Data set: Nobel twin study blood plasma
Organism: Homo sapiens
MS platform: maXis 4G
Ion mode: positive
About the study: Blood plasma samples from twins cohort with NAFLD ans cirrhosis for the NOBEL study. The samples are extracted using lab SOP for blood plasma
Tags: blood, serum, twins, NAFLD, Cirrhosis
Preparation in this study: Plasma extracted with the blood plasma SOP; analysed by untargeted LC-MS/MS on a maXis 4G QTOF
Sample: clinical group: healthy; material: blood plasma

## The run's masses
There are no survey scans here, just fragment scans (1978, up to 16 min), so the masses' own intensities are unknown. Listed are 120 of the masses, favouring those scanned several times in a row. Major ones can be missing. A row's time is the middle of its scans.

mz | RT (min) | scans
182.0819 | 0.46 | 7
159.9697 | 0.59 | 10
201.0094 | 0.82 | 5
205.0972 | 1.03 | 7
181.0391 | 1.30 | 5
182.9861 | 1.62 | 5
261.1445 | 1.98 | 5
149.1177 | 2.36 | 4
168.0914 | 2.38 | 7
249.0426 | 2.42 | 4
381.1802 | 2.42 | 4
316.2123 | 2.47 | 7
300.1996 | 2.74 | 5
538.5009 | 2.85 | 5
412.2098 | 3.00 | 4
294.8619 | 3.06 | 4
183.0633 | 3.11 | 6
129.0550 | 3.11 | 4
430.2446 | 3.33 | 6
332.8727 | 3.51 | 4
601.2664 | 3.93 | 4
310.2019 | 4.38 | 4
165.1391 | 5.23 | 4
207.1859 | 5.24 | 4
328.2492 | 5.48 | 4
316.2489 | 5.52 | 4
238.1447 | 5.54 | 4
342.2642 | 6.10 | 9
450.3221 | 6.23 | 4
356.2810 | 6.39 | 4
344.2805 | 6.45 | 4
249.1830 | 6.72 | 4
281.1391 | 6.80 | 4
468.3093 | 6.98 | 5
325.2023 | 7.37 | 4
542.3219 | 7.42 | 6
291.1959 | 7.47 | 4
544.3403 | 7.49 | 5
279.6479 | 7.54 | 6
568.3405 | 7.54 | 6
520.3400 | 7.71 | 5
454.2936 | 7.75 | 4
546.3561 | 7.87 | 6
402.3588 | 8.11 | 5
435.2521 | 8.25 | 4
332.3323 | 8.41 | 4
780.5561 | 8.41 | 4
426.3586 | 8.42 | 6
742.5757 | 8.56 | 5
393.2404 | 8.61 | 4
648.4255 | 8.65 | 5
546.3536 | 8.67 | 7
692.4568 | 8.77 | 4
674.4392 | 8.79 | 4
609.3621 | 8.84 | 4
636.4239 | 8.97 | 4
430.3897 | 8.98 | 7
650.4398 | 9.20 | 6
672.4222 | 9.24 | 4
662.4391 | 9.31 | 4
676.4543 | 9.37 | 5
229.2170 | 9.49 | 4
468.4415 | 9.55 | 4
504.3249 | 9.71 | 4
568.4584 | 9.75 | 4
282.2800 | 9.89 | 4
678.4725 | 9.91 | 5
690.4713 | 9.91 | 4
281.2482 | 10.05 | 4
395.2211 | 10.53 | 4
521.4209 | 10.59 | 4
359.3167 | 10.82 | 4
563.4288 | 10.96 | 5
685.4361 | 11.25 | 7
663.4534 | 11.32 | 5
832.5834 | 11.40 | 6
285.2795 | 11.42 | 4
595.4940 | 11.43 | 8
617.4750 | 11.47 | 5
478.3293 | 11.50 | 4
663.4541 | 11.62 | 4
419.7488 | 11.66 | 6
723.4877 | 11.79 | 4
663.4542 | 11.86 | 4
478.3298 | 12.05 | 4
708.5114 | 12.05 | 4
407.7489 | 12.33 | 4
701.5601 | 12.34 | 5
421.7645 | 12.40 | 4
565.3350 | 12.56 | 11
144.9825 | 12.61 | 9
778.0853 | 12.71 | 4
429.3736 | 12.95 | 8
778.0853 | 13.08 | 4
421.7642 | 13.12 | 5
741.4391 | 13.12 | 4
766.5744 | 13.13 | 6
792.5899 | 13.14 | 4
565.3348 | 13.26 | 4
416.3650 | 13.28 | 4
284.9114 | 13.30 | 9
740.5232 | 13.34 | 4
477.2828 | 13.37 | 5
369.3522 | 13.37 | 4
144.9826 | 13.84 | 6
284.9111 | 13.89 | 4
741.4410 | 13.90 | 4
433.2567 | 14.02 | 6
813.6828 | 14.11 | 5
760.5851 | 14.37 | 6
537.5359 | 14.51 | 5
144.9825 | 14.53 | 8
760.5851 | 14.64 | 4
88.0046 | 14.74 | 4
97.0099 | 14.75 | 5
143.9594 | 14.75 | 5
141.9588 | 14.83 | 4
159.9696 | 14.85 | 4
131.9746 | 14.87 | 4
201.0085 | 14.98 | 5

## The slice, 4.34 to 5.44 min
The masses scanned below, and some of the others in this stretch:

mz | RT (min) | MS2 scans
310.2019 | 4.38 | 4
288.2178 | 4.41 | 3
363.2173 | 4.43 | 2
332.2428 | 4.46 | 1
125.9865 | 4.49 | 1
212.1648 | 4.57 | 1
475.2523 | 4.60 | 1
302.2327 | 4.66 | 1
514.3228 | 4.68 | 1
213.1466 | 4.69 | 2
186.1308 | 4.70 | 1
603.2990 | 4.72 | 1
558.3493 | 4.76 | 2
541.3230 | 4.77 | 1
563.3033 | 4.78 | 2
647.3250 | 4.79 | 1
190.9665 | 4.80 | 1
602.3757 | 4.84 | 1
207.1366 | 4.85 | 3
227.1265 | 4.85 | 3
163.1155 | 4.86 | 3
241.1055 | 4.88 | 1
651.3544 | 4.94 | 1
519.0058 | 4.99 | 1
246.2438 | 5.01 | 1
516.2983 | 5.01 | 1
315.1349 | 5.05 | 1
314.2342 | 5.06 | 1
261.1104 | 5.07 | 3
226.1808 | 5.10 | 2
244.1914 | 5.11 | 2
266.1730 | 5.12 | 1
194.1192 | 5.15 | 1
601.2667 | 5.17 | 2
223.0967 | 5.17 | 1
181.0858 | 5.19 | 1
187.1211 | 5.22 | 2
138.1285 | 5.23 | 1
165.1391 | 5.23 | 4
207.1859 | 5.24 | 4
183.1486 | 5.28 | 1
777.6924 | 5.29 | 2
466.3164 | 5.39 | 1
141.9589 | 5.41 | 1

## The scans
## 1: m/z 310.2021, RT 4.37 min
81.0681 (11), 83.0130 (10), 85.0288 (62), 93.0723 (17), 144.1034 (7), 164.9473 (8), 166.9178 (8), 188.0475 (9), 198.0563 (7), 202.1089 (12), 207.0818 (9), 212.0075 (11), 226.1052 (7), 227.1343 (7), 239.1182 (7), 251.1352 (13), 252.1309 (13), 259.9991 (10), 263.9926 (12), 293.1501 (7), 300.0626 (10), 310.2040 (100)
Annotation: Ion formula C17H28NO4+; adduct and structure open.

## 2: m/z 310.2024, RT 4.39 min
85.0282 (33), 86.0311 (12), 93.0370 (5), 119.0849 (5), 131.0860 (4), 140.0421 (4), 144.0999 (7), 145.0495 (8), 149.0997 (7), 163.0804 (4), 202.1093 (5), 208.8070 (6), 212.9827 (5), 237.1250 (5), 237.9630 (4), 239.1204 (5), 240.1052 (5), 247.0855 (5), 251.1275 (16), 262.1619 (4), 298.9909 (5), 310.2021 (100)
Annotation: Ion formula C17H28NO4+; adduct and structure open.

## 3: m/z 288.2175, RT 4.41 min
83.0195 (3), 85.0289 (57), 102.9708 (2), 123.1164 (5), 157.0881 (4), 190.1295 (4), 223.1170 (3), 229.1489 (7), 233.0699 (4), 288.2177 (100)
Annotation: Ion formula C15H30NO4+; adduct and structure open. Class: Fatty Acyls.
Peak assignments: m/z 85.0289 C4H5O2+; m/z 123.1164 C9H15+; m/z 288.2177 C15H30NO4+ (precursor)

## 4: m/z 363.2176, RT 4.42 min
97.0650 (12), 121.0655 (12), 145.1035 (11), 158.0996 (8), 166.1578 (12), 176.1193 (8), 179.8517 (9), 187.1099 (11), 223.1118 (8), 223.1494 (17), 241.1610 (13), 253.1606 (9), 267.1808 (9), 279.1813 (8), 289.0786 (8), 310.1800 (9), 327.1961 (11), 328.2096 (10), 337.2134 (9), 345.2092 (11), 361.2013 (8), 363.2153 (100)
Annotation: Ion C21H31O5+, likely [M+H]+ of C21H30O5; structure open.

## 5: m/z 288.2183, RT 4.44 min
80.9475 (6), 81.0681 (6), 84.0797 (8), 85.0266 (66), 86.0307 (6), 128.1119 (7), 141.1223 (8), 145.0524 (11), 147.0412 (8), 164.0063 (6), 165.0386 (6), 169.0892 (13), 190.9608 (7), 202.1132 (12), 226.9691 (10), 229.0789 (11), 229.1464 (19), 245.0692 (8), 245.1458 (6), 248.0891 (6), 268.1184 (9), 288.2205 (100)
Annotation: Losses from the precursor: C3H9N to 229.1464.

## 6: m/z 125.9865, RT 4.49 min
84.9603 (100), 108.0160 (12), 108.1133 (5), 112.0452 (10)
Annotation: Likely inorganic or metal-containing ion. A better scan would help confirm this.

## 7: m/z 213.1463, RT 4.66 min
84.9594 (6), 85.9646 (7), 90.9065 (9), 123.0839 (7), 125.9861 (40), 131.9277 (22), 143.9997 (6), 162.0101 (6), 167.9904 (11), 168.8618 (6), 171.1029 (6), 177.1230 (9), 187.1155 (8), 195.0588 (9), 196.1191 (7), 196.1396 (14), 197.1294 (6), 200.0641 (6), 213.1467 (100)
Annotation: Losses from the precursor: NH3 to 196.1191.

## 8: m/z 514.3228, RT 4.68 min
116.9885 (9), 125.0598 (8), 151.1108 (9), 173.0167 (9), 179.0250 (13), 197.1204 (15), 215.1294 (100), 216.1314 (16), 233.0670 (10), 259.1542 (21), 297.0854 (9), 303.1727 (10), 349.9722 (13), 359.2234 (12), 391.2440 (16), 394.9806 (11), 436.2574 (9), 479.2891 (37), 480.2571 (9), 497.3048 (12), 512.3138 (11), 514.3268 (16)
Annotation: Ion C23H48NO11+, likely [M+NH4]+ of C23H44O11; structure open. A better scan would help confirm this.
Peak assignments: m/z 125.0598 C7H9O2+; m/z 197.1204 C14H15N+•; m/z 215.1294 C11H19O4+; m/z 233.0670 C9H13O7+; m/z 259.1542 C13H23O5+; m/z 436.2574 C20H38NO9+; m/z 479.2891 C23H43O10+ (loss of H2O + NH3); m/z 514.3268 C23H48NO11+ (precursor)
Ranked candidates for C23H44O11 [M+NH4]+: O=C(O)CCCCCCCC(=O)OCCOCCOCCOCCOCCOCCOCCO (in silico), p=0.16; other, p=0.84

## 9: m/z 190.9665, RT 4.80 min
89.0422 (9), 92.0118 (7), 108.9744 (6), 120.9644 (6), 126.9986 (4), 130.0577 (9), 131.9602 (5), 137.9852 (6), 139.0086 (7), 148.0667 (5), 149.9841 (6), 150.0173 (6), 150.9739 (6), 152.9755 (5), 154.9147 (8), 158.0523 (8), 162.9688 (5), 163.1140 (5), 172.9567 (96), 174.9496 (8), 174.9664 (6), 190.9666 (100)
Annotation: Ion C7H5Cl2O2+, likely [M+H]+ of C7H4Cl2O2; structure open. Class: Benzene and substituted derivatives.
Peak assignments: m/z 172.9567 C7H3Cl2O+ (loss of H2O); m/z 190.9666 C7H5Cl2O2+ (precursor)
Ranked candidates for C7H4Cl2O2 [M+H]+: 2,4-Dichlorobenzoic acid, O=C(O)c1ccc(Cl)cc1Cl, p=0.33; 2,6-dichlorobenzoic acid, O=C(O)c1c(Cl)cccc1Cl, p=0.16; 3,5-dichlorobenzoic acid, O=C(O)c1cc(Cl)cc(Cl)c1, p=0.12; 2,5-dichlorobenzoic acid, O=C(O)c1cc(Cl)ccc1Cl, p=0.05; other, p=0.34

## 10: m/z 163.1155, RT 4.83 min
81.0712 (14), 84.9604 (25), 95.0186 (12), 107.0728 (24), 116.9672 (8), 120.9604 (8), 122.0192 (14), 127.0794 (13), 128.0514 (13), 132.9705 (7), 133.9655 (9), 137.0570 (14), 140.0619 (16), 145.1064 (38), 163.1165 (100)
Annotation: Ion formula probably C8H19OS+. A better scan would help confirm this.

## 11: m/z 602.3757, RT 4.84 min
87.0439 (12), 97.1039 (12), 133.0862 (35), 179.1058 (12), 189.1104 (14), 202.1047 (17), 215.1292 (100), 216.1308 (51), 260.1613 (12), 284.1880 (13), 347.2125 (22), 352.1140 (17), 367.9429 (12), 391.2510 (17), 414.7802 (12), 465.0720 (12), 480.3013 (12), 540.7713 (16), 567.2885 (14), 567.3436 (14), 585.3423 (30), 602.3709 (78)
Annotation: Small ions: 87.0439 C4H7O2+.

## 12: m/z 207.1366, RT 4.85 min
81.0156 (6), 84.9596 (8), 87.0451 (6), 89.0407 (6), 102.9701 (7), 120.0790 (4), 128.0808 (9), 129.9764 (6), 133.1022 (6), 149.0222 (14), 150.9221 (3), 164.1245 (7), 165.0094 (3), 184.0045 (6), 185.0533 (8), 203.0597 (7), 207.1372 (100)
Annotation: Small ions: 133.1022 C10H13+, 87.0451 C4H7O2+.

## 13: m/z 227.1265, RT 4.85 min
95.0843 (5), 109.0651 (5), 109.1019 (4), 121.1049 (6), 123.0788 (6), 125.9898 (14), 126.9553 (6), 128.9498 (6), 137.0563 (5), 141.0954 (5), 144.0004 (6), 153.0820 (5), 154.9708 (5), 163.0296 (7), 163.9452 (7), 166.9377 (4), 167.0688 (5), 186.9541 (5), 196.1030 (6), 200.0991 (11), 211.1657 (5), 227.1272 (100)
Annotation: Losses from the precursor: C5H8O4 to 95.0843. Small ions: 109.1019 C8H13+.

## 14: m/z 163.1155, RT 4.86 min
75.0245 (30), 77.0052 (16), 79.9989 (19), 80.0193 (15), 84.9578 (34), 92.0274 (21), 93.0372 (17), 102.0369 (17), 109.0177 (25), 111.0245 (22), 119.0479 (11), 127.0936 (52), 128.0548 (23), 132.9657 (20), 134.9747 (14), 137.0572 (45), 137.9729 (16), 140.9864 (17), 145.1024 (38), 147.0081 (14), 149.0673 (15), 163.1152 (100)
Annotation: Ion formula probably C8H19OS+. A better scan would help confirm this. Much of the strong signal is not assigned to this ion.

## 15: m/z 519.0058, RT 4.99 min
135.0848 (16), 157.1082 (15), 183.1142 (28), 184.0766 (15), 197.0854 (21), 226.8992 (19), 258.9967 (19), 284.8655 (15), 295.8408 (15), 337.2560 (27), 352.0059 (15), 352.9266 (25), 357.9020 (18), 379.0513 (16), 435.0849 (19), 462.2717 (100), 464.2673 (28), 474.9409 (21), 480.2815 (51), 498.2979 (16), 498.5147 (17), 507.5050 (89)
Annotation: Small ions: 157.1082 C6H13N4O+.

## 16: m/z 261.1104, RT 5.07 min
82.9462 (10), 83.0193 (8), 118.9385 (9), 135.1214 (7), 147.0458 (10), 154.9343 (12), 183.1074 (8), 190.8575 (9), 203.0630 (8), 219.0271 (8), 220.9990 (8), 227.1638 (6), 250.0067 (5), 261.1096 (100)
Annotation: Ion formula probably C13H18NaO4+. A better scan would help confirm this.

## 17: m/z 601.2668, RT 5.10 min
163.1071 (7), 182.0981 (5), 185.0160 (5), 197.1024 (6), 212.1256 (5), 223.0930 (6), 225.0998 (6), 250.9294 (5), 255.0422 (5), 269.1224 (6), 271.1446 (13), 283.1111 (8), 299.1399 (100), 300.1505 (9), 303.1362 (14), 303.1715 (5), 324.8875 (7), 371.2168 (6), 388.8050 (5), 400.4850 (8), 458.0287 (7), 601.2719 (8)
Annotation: Ion formula probably C33H37N4O7+. Class: Tetrapyrroles and derivatives.
Peak assignments: m/z 182.0981 C13H12N+; m/z 197.1024 C7H17O6+; m/z 212.1256 C6H18N3O5+; m/z 223.0930 C7H15N2O6+; m/z 225.0998 C9H13N4O3+; m/z 255.0422 C13H7N2O4+; m/z 271.1446 C16H19N2O2+; m/z 299.1399 C17H19N2O3+; m/z 300.1505 C20H18N3+; m/z 303.1362 C16H19N2O4+; m/z 303.1715 C17H23N2O3+; m/z 601.2719 C33H37N4O7+ (precursor)

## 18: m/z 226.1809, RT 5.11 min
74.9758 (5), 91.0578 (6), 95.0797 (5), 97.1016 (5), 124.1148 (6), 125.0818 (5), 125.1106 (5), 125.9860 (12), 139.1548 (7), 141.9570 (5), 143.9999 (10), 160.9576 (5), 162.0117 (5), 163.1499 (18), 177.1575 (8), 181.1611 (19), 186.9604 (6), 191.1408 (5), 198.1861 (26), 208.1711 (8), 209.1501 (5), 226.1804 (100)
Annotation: Ion formula C13H24NO2+; adduct and structure open.

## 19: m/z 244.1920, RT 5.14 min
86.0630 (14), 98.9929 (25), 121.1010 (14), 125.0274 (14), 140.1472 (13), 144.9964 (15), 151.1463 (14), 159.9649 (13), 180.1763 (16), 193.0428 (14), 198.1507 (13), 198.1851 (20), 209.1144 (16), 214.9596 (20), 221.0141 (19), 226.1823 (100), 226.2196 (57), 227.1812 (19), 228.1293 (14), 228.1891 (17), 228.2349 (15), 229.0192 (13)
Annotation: Ion formula probably C13H26NO3+. Much of the strong signal is not assigned to this ion.

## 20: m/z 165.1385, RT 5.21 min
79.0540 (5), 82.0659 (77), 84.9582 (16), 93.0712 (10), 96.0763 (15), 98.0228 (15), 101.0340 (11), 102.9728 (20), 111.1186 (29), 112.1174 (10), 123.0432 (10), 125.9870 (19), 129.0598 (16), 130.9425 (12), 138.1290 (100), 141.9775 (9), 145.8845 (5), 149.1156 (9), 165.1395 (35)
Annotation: Ion C10H17N2+, likely [M+H]+ of C10H16N2; structure open. A better scan would help confirm this.
Peak assignments: m/z 79.0540 C6H7+ (loss of C4H10N2); m/z 82.0659 C5H8N+ (loss of C5H9N); m/z 93.0712 C7H9+ (loss of C3H8N2); m/z 138.1290 C9H16N+ (loss of HCN); m/z 165.1395 C10H17N2+ (precursor)
Ranked candidates for C10H16N2 [M+H]+: 2,5-diisocyano-2,4-dimethylhexane, [C-]#[N+]C(C)C(C)CC(C)(C)[N+]#[C-], p=0.11; other, p=0.89

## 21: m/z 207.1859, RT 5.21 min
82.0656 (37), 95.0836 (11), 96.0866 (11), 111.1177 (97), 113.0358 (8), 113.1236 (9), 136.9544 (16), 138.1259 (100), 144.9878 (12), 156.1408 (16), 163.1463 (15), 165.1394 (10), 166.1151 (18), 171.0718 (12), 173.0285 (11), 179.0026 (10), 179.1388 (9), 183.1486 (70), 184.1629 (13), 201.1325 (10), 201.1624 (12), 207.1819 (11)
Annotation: Ion C13H23N2+, likely [M+H]+ of C13H22N2; structure open. Much of the strong signal is not assigned to this ion.

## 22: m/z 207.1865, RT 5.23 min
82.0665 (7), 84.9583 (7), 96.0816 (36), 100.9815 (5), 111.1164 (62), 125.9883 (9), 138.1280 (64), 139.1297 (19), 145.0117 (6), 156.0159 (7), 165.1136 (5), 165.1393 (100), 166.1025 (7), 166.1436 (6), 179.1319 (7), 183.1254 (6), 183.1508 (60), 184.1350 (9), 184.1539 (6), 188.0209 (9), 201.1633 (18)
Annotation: Ion C13H23N2+, likely [M+H]+ of C13H22N2; structure open. A better scan would help confirm this.
Peak assignments: m/z 96.0816 C6H10N+; m/z 111.1164 C8H15+ (loss of C5H8N2); m/z 138.1280 C9H16N+ (loss of C4H7N); m/z 165.1393 C10H17N2+ (loss of C3H6)

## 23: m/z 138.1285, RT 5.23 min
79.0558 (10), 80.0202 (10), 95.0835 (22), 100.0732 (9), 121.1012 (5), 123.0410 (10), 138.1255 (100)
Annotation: Losses from the precursor: NH3 to 121.1012, C3H9N to 79.0558. Small ions: 121.1012 C9H13+.

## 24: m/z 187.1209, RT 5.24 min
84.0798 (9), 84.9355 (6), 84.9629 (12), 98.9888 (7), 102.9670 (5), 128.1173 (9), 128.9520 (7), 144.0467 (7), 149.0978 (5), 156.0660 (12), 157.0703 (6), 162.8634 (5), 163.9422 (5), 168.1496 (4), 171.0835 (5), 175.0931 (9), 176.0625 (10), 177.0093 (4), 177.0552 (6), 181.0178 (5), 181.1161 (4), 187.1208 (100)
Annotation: Appears at about the same time as scan 20, and together they fit one molecule, C10H16N2, as [M+H]+ there and [M+Na]+ here. So this ion is probably C10H16N2Na+.

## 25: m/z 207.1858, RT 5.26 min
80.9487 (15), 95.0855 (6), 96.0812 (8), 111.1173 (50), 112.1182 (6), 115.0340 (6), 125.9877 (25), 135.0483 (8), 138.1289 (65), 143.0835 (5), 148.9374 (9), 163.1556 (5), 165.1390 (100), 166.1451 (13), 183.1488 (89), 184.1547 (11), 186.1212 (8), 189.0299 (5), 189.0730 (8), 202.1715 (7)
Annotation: Ion C13H23N2+, likely [M+H]+ of C13H22N2; structure open. A better scan would help confirm this.
Peak assignments: m/z 95.0855 C7H11+; m/z 96.0812 C6H10N+; m/z 111.1173 C8H15+ (loss of C5H8N2); m/z 138.1289 C9H16N+ (loss of C4H7N); m/z 165.1390 C10H17N2+ (loss of C3H6)

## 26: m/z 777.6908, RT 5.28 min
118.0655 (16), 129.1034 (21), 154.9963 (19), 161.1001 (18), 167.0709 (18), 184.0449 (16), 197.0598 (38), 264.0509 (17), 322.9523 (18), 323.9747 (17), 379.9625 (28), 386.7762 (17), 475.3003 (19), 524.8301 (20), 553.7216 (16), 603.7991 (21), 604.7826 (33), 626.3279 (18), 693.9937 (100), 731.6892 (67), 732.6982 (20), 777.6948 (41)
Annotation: Losses from the precursor: CH2O2 to 731.6892. Small ions: 129.1034 C6H13N2O+, 118.0655 C8H8N+.

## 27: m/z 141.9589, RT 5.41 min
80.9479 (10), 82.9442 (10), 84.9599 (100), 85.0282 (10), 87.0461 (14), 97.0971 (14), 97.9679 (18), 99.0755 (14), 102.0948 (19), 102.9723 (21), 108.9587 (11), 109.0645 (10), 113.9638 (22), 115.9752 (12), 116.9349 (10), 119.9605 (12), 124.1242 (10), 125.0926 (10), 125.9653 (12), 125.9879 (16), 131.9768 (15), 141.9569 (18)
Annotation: Losses from the precursor: CO to 113.9638.

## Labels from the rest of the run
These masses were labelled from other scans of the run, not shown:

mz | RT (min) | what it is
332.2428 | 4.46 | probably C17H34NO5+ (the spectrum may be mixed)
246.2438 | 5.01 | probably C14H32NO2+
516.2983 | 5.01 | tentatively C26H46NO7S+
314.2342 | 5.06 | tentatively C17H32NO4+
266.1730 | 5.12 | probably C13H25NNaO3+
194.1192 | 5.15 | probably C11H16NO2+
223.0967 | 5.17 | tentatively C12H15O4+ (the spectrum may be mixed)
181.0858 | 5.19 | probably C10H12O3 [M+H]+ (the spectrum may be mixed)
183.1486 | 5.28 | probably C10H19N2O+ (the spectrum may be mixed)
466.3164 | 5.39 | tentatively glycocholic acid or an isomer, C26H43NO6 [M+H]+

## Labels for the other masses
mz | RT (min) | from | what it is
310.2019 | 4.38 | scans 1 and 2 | probably C17H28NO4+
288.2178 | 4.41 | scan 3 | C15H30NO4+
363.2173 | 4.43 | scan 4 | probably C21H30O5 [M+H]+
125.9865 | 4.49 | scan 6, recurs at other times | probably an inorganic or metal-containing ion (perhaps background, or a peak's tail)
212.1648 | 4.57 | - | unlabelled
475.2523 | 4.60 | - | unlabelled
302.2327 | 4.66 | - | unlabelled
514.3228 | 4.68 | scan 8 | probably C23H44O11 [M+NH4]+
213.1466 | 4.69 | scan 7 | unlabelled
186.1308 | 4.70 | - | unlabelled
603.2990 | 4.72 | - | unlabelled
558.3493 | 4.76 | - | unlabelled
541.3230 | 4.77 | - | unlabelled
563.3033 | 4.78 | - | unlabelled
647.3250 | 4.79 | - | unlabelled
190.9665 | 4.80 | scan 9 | probably C7H4Cl2O2 [M+H]+
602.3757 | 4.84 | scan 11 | unlabelled
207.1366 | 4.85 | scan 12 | unlabelled
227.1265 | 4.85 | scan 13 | unlabelled
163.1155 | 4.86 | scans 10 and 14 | tentatively C8H19OS+
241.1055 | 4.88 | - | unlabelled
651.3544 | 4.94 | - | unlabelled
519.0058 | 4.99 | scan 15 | unlabelled
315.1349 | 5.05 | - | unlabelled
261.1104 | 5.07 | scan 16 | tentatively C13H18NaO4+
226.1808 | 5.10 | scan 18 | probably C13H24NO2+
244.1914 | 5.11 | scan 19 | tentatively C13H26NO3+ (the spectrum may be mixed)
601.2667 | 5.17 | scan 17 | tentatively C33H37N4O7+
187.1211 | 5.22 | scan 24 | tentatively C10H16N2Na+
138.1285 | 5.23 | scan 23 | unlabelled
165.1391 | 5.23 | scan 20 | probably C10H16N2 [M+H]+
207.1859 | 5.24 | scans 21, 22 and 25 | probably C13H22N2 [M+H]+ (the spectrum may be mixed)
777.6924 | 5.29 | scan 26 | unlabelled
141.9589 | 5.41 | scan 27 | unlabelled